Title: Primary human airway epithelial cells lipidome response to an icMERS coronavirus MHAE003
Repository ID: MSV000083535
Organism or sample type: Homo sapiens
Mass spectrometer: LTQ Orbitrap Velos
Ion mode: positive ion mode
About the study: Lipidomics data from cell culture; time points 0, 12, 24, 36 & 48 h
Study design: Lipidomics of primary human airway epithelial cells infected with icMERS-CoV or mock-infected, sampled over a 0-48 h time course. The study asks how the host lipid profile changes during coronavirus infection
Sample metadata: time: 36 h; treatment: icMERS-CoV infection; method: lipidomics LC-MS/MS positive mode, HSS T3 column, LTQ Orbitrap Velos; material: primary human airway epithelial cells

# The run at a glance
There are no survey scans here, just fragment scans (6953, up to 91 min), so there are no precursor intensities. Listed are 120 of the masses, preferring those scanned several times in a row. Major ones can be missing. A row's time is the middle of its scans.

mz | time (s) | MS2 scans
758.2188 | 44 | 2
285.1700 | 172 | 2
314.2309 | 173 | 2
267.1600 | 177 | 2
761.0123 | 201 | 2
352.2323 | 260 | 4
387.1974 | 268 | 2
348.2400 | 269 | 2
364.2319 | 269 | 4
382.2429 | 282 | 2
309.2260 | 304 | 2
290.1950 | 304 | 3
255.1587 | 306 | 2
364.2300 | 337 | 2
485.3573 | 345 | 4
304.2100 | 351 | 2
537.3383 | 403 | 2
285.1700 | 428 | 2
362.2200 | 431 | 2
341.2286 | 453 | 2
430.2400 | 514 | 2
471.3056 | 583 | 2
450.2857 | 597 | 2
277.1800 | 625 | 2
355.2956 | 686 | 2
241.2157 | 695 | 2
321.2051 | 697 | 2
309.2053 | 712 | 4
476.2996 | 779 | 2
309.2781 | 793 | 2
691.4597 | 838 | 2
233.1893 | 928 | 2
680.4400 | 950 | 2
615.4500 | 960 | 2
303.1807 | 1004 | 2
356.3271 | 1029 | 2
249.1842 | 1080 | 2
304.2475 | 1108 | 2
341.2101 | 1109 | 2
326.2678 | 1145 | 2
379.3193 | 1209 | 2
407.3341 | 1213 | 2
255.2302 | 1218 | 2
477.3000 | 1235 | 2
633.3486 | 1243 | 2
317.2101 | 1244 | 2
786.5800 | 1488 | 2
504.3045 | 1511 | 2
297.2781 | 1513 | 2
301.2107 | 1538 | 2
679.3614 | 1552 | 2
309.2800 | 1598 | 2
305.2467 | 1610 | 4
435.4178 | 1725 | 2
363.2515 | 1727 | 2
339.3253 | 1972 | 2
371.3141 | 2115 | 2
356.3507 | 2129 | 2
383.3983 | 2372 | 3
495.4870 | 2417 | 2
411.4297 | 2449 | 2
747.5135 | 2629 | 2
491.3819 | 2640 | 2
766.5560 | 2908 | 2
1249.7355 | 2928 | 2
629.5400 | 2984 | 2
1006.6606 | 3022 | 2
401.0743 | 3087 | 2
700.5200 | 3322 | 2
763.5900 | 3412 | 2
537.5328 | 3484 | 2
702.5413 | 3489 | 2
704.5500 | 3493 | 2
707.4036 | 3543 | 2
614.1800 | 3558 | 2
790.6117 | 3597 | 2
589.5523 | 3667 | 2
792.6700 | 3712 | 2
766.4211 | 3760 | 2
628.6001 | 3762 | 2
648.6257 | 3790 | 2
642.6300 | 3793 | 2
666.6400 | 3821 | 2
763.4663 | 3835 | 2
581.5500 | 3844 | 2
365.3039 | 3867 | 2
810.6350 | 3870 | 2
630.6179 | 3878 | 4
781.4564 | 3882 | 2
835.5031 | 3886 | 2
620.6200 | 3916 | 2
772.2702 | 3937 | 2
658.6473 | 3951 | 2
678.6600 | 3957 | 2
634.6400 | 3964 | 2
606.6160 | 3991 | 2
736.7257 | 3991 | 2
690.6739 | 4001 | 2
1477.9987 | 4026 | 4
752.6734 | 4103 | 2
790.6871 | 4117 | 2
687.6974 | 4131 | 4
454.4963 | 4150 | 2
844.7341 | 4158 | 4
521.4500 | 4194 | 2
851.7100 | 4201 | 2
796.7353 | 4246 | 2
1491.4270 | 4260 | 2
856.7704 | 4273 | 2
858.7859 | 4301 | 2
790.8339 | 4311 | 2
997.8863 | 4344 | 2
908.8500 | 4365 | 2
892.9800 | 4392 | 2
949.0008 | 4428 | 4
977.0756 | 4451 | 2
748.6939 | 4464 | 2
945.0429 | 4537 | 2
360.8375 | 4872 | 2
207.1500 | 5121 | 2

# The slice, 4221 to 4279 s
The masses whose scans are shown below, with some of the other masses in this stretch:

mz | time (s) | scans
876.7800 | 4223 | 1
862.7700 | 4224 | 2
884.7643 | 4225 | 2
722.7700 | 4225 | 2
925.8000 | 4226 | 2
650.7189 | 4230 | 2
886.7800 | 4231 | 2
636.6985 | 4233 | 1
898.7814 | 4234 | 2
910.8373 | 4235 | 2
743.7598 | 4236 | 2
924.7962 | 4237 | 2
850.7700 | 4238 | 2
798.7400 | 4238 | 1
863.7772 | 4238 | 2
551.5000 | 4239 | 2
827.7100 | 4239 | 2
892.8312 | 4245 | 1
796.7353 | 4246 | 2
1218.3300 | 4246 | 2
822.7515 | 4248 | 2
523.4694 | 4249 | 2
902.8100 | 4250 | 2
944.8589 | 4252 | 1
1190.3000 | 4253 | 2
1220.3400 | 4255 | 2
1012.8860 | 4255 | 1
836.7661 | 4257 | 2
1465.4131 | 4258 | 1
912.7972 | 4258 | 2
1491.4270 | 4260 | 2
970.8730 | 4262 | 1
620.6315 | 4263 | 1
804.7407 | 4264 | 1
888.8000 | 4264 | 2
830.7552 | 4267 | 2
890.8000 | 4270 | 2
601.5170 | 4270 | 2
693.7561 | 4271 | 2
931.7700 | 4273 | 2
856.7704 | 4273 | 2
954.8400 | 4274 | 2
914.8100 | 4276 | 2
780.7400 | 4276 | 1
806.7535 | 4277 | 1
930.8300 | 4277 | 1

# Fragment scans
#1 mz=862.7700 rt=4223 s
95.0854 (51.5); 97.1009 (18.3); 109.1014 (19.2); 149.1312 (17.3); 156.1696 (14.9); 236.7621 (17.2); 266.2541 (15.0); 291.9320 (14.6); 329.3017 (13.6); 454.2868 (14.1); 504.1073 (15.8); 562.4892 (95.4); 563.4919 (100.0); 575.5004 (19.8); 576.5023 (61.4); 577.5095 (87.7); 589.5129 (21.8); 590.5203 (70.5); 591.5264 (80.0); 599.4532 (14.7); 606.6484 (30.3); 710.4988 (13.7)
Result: By mass alone: 109.1014 C8H13+, 97.1009 C7H13+, 95.0854 C7H11+.

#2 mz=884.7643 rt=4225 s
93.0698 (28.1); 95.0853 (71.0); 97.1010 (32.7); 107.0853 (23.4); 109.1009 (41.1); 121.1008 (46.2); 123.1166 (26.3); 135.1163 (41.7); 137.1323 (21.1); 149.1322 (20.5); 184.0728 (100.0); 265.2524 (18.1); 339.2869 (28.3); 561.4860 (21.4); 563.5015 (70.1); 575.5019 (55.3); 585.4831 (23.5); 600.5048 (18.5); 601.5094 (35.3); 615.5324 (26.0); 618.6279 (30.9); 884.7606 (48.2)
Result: triacylglycerol; TG 53:5; C56H98O6; [M+NH4]+.
Fragment ions:
  m/z 93.0698 C7H9+
  m/z 95.0853 C7H11+
  m/z 97.1010 C7H13+
  m/z 107.0853 C8H11+
  m/z 109.1009 C8H13+
  m/z 121.1008 C9H13+
  m/z 123.1166 C9H15+
  m/z 135.1163 C10H15+
  m/z 137.1323 C10H17+
  m/z 149.1322 C11H17+
  m/z 265.2524 C18H33O+
  m/z 561.4860 C36H65O4+
  m/z 563.5015 C36H67O4+
  m/z 575.5019 C37H67O4+
  m/z 615.5324 C40H71O4+
  m/z 884.7606 precursor

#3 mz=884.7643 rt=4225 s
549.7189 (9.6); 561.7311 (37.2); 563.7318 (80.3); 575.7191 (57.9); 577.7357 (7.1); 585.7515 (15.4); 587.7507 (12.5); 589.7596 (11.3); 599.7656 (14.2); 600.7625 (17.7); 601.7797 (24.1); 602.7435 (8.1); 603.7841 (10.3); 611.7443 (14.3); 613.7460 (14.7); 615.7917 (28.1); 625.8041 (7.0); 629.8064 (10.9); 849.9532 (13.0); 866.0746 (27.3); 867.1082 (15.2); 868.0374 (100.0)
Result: Best ion formula, uncertain: C56H102NO6+.

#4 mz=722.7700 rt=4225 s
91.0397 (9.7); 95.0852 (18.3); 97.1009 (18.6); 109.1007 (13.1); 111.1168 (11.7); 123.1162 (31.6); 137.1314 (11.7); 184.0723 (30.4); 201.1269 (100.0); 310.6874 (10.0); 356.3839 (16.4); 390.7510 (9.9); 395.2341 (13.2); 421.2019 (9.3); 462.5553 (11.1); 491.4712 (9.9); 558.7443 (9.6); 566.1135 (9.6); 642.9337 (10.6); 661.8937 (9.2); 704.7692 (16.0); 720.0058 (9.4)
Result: By mass alone: 123.1162 C9H15+, 111.1168 C8H15+, 109.1007 C8H13+, 97.1009 C7H13+, 95.0852 C7H11+.

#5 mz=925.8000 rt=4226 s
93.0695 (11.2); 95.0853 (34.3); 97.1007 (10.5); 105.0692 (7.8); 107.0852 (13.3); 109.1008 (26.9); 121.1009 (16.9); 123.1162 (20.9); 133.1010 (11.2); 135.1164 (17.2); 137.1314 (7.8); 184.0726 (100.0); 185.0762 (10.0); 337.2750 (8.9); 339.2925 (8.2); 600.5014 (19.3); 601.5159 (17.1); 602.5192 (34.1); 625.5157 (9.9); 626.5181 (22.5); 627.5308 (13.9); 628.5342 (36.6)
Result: By mass alone: 135.1164 C10H15+, 133.1010 C10H13+, 123.1162 C9H15+, 121.1009 C9H13+, 109.1008 C8H13+, 107.0852 C8H11+, 105.0692 C8H9+, 97.1007 C7H13+, 95.0853 C7H11+, 93.0695 C7H9+.

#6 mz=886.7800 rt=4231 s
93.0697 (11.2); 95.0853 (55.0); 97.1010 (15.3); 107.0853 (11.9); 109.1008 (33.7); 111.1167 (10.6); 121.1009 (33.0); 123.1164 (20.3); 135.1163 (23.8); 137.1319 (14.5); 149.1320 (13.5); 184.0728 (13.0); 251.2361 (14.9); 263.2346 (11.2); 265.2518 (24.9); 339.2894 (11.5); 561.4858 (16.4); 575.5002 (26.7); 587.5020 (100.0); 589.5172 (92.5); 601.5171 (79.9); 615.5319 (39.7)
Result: Lipid: TG 53:4 (C56H100O6, [M+NH4]+). Sum composition; the individual chains are not resolved.
Fragment ions:
  m/z 93.0697 C7H9+
  m/z 95.0853 C7H11+
  m/z 97.1010 C7H13+
  m/z 107.0853 C8H11+
  m/z 109.1008 C8H13+
  m/z 111.1167 C8H15+
  m/z 121.1009 C9H13+
  m/z 123.1164 C9H15+
  m/z 135.1163 C10H15+
  m/z 137.1319 C10H17+
  m/z 149.1320 C11H17+
  m/z 251.2361 C17H31O+
  m/z 265.2518 C18H33O+
  m/z 339.2894 C21H39O3+
  m/z 561.4858 C36H65O4+
  m/z 575.5002 C37H67O4+
  m/z 587.5020 C38H67O4+
  m/z 589.5172 C38H69O4+
  m/z 601.5171 C39H69O4+
  m/z 615.5319 C40H71O4+

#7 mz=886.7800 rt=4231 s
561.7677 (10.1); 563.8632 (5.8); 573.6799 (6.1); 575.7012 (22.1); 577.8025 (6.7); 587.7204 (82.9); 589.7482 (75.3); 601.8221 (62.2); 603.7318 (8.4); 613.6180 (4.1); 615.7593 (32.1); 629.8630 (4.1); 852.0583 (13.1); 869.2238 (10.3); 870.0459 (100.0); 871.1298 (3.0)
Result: Ion formula C56H104NO6+; adduct and structure open. A better scan would help confirm this.

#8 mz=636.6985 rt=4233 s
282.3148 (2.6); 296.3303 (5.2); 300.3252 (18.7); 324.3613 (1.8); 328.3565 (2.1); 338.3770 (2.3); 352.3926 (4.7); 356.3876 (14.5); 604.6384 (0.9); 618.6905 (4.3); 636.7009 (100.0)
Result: Best ion formula, uncertain: C43H90NO+.
Fragment ions:
  m/z 282.3148 C19H40N+
  m/z 296.3303 C20H42N+
  m/z 300.3252 C19H42NO+
  m/z 324.3613 C22H46N+
  m/z 328.3565 C21H46NO+
  m/z 338.3770 C23H48N+
  m/z 352.3926 C24H50N+
  m/z 356.3876 C23H50NO+
  m/z 618.6905 C43H88N+
  m/z 636.7009 precursor

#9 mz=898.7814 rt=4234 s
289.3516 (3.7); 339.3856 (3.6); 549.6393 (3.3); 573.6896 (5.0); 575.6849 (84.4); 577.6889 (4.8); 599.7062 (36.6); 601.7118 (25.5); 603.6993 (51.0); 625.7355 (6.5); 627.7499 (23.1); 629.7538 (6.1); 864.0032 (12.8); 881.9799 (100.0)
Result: Best ion formula, uncertain: C57H104NO6+. Some main peaks are unassigned, so the spectrum may be mixed.

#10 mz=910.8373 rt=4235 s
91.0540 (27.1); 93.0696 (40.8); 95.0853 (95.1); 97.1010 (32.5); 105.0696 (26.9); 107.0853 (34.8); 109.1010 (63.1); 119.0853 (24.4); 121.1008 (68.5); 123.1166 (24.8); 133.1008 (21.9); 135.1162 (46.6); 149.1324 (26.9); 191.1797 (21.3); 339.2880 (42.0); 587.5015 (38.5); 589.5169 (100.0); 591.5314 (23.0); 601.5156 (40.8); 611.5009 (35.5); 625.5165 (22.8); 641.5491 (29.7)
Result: By mass alone: 149.1324 C11H17+, 135.1162 C10H15+, 133.1008 C10H13+, 123.1166 C9H15+, 121.1008 C9H13+, 119.0853 C9H11+, 109.1010 C8H13+, 107.0853 C8H11+, 105.0696 C8H9+, 97.1010 C7H13+, 95.0853 C7H11+, 93.0696 C7H9+, 91.0540 C7H7+. Possible markers: 91.0540 (benzyl or tropylium).

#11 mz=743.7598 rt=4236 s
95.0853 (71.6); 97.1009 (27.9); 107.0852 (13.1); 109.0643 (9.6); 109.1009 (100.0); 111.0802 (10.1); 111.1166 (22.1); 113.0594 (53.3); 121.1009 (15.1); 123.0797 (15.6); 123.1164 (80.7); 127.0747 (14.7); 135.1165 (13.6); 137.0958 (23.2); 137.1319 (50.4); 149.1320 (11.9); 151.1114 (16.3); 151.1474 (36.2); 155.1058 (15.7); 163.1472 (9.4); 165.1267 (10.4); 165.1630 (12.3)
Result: Tentative formulas, best first: C51H99O2+ 0.88. If right, neutral C51H98O2, [M+H]+. If C51H99O2+: assigned product ions: 165.1630 C12H21+, 165.1267 C11H17O+, 163.1472 C12H19+, 155.1058 C9H15O2+, 151.1474 C11H19+, 151.1114 C10H15O+, 149.1320 C11H17+, 137.1319 C10H17+, 137.0958 C9H13O+, 135.1165 C10H15+, 127.0747 C7H11O2+, 123.1164 C9H15+, 123.0797 C8H11O+, 121.1009 C9H13+, 113.0594 C6H9O2+, 111.1166 C8H15+, 111.0802 C7H11O+, 109.1009 C8H13+, 109.0643 C7H9O+, 107.0852 C8H11+, 97.1009 C7H13+, 95.0853 C7H11+.

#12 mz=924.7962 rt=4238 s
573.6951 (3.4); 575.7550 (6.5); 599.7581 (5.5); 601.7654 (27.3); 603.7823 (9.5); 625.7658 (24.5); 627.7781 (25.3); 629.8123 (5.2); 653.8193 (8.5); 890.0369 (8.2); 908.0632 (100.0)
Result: Best ion formula, uncertain: C59H106NO6+. Some main peaks are unassigned, so the spectrum may be mixed.

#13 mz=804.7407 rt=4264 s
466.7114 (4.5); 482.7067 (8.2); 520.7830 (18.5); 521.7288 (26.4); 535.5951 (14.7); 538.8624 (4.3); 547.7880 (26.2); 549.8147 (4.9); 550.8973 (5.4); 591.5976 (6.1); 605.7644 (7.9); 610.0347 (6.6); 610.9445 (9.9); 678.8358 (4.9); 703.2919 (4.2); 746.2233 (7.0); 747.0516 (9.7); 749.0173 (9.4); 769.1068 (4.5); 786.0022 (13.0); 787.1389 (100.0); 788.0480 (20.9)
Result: Best ion formula, uncertain: C51H98NO5+. This ion alone may not settle the call. Some main peaks are unassigned, so the spectrum may be mixed.

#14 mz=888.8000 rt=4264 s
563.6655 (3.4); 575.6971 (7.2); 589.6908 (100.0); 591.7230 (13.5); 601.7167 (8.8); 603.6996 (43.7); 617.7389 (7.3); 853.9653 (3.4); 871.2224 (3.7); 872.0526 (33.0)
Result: Best ion formula, uncertain: C56H106NO6+. A better scan would help confirm this.

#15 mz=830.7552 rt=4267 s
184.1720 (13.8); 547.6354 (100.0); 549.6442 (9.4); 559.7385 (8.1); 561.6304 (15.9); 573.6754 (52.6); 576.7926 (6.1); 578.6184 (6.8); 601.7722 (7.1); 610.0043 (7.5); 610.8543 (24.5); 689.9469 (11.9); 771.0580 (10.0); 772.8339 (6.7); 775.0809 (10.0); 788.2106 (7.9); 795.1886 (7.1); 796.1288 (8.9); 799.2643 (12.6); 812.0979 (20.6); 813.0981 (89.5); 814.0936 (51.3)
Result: Best ion formula, uncertain: C53H100NO5+. A better scan would help confirm this.

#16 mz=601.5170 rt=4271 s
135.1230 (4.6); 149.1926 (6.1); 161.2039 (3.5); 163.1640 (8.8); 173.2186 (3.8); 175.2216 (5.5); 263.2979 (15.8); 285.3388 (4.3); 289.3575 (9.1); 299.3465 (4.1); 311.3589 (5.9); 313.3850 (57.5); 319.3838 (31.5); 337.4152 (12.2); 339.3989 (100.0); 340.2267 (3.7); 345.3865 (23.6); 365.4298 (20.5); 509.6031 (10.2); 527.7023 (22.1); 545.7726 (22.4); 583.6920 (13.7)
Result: Ion formula C39H69O4+; adduct and structure open. A better scan would help confirm this.

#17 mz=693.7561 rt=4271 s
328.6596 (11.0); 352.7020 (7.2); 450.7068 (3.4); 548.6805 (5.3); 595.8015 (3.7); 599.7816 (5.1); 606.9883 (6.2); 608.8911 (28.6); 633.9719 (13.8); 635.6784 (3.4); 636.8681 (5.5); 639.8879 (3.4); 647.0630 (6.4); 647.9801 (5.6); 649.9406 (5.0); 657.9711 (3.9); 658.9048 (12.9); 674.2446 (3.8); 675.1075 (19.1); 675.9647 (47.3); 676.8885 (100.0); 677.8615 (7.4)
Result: Likely inorganic or metal-containing ion.

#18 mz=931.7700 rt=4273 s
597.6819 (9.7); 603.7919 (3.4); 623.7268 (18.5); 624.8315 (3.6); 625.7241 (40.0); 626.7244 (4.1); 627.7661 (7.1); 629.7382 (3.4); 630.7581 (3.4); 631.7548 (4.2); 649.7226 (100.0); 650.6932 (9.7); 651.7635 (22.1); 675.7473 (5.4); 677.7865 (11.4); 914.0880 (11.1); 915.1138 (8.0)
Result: Ion formula C59H104NaO6+; adduct and structure open. A better scan would help confirm this.

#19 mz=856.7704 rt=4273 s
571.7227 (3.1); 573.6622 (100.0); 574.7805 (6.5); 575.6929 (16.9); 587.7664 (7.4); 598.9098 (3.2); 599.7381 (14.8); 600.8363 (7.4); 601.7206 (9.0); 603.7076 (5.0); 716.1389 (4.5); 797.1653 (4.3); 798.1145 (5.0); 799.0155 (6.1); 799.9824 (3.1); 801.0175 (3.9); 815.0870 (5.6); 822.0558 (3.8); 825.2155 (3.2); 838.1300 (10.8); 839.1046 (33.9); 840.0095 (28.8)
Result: Best ion formula, uncertain: C55H102NO5+. A better scan would help confirm this.

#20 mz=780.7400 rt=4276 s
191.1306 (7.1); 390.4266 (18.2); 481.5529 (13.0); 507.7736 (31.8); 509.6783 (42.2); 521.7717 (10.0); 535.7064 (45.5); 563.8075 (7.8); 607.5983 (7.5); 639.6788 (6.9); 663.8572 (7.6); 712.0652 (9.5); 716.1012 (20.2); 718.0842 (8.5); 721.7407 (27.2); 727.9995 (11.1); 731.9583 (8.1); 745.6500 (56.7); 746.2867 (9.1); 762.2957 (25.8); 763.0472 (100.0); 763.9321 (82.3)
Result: Best ion formula, uncertain: C49H98NO5+.

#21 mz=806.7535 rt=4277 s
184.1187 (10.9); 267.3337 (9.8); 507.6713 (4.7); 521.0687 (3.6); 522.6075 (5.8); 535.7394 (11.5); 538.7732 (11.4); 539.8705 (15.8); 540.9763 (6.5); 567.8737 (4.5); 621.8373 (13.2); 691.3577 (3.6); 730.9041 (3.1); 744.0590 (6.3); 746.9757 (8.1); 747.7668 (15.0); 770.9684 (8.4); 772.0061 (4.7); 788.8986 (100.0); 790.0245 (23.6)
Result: Best ion formula, uncertain: C51H100NO5+. A better scan would help confirm this.

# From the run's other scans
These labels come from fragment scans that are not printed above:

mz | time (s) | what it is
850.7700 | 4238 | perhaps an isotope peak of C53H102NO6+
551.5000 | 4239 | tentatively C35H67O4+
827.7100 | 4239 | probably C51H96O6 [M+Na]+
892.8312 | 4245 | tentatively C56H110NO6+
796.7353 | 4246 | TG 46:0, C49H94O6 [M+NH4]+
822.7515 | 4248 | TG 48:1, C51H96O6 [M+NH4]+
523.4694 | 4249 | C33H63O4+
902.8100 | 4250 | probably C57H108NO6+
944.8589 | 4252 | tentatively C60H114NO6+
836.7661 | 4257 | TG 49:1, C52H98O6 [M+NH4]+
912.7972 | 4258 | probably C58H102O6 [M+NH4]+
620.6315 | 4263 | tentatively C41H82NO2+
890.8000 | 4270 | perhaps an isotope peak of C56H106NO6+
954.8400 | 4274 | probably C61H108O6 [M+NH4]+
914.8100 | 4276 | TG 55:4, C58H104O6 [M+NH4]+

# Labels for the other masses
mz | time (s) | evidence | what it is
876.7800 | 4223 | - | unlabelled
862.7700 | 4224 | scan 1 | unlabelled
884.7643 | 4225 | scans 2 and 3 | TG 53:5, C56H98O6 [M+NH4]+
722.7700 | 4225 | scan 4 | unlabelled
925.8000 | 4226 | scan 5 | unlabelled
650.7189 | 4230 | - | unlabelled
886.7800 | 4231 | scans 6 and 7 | TG 53:4, C56H100O6 [M+NH4]+
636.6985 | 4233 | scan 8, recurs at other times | tentatively C43H90NO+ (perhaps background, or a peak's tail)
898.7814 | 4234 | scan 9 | tentatively C57H104NO6+ (the spectrum may be mixed)
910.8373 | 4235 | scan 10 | unlabelled
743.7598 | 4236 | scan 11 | unlabelled
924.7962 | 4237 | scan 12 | tentatively C59H106NO6+ (the spectrum may be mixed)
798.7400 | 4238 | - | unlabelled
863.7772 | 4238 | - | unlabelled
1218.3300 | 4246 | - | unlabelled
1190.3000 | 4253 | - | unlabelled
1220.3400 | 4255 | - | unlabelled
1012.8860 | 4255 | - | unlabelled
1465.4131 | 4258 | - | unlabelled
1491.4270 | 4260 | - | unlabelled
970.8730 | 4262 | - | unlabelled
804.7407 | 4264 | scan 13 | tentatively C51H98NO5+ (the spectrum may be mixed)
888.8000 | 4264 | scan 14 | tentatively C56H106NO6+
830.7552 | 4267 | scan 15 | tentatively C53H100NO5+
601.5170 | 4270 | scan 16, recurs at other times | probably C39H69O4+ (perhaps background, or a peak's tail)
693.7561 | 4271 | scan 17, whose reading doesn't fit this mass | unlabelled
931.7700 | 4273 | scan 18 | probably C59H104NaO6+
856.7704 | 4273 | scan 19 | tentatively C55H102NO5+
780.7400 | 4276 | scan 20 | tentatively C49H98NO5+
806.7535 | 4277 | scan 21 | tentatively C51H100NO5+
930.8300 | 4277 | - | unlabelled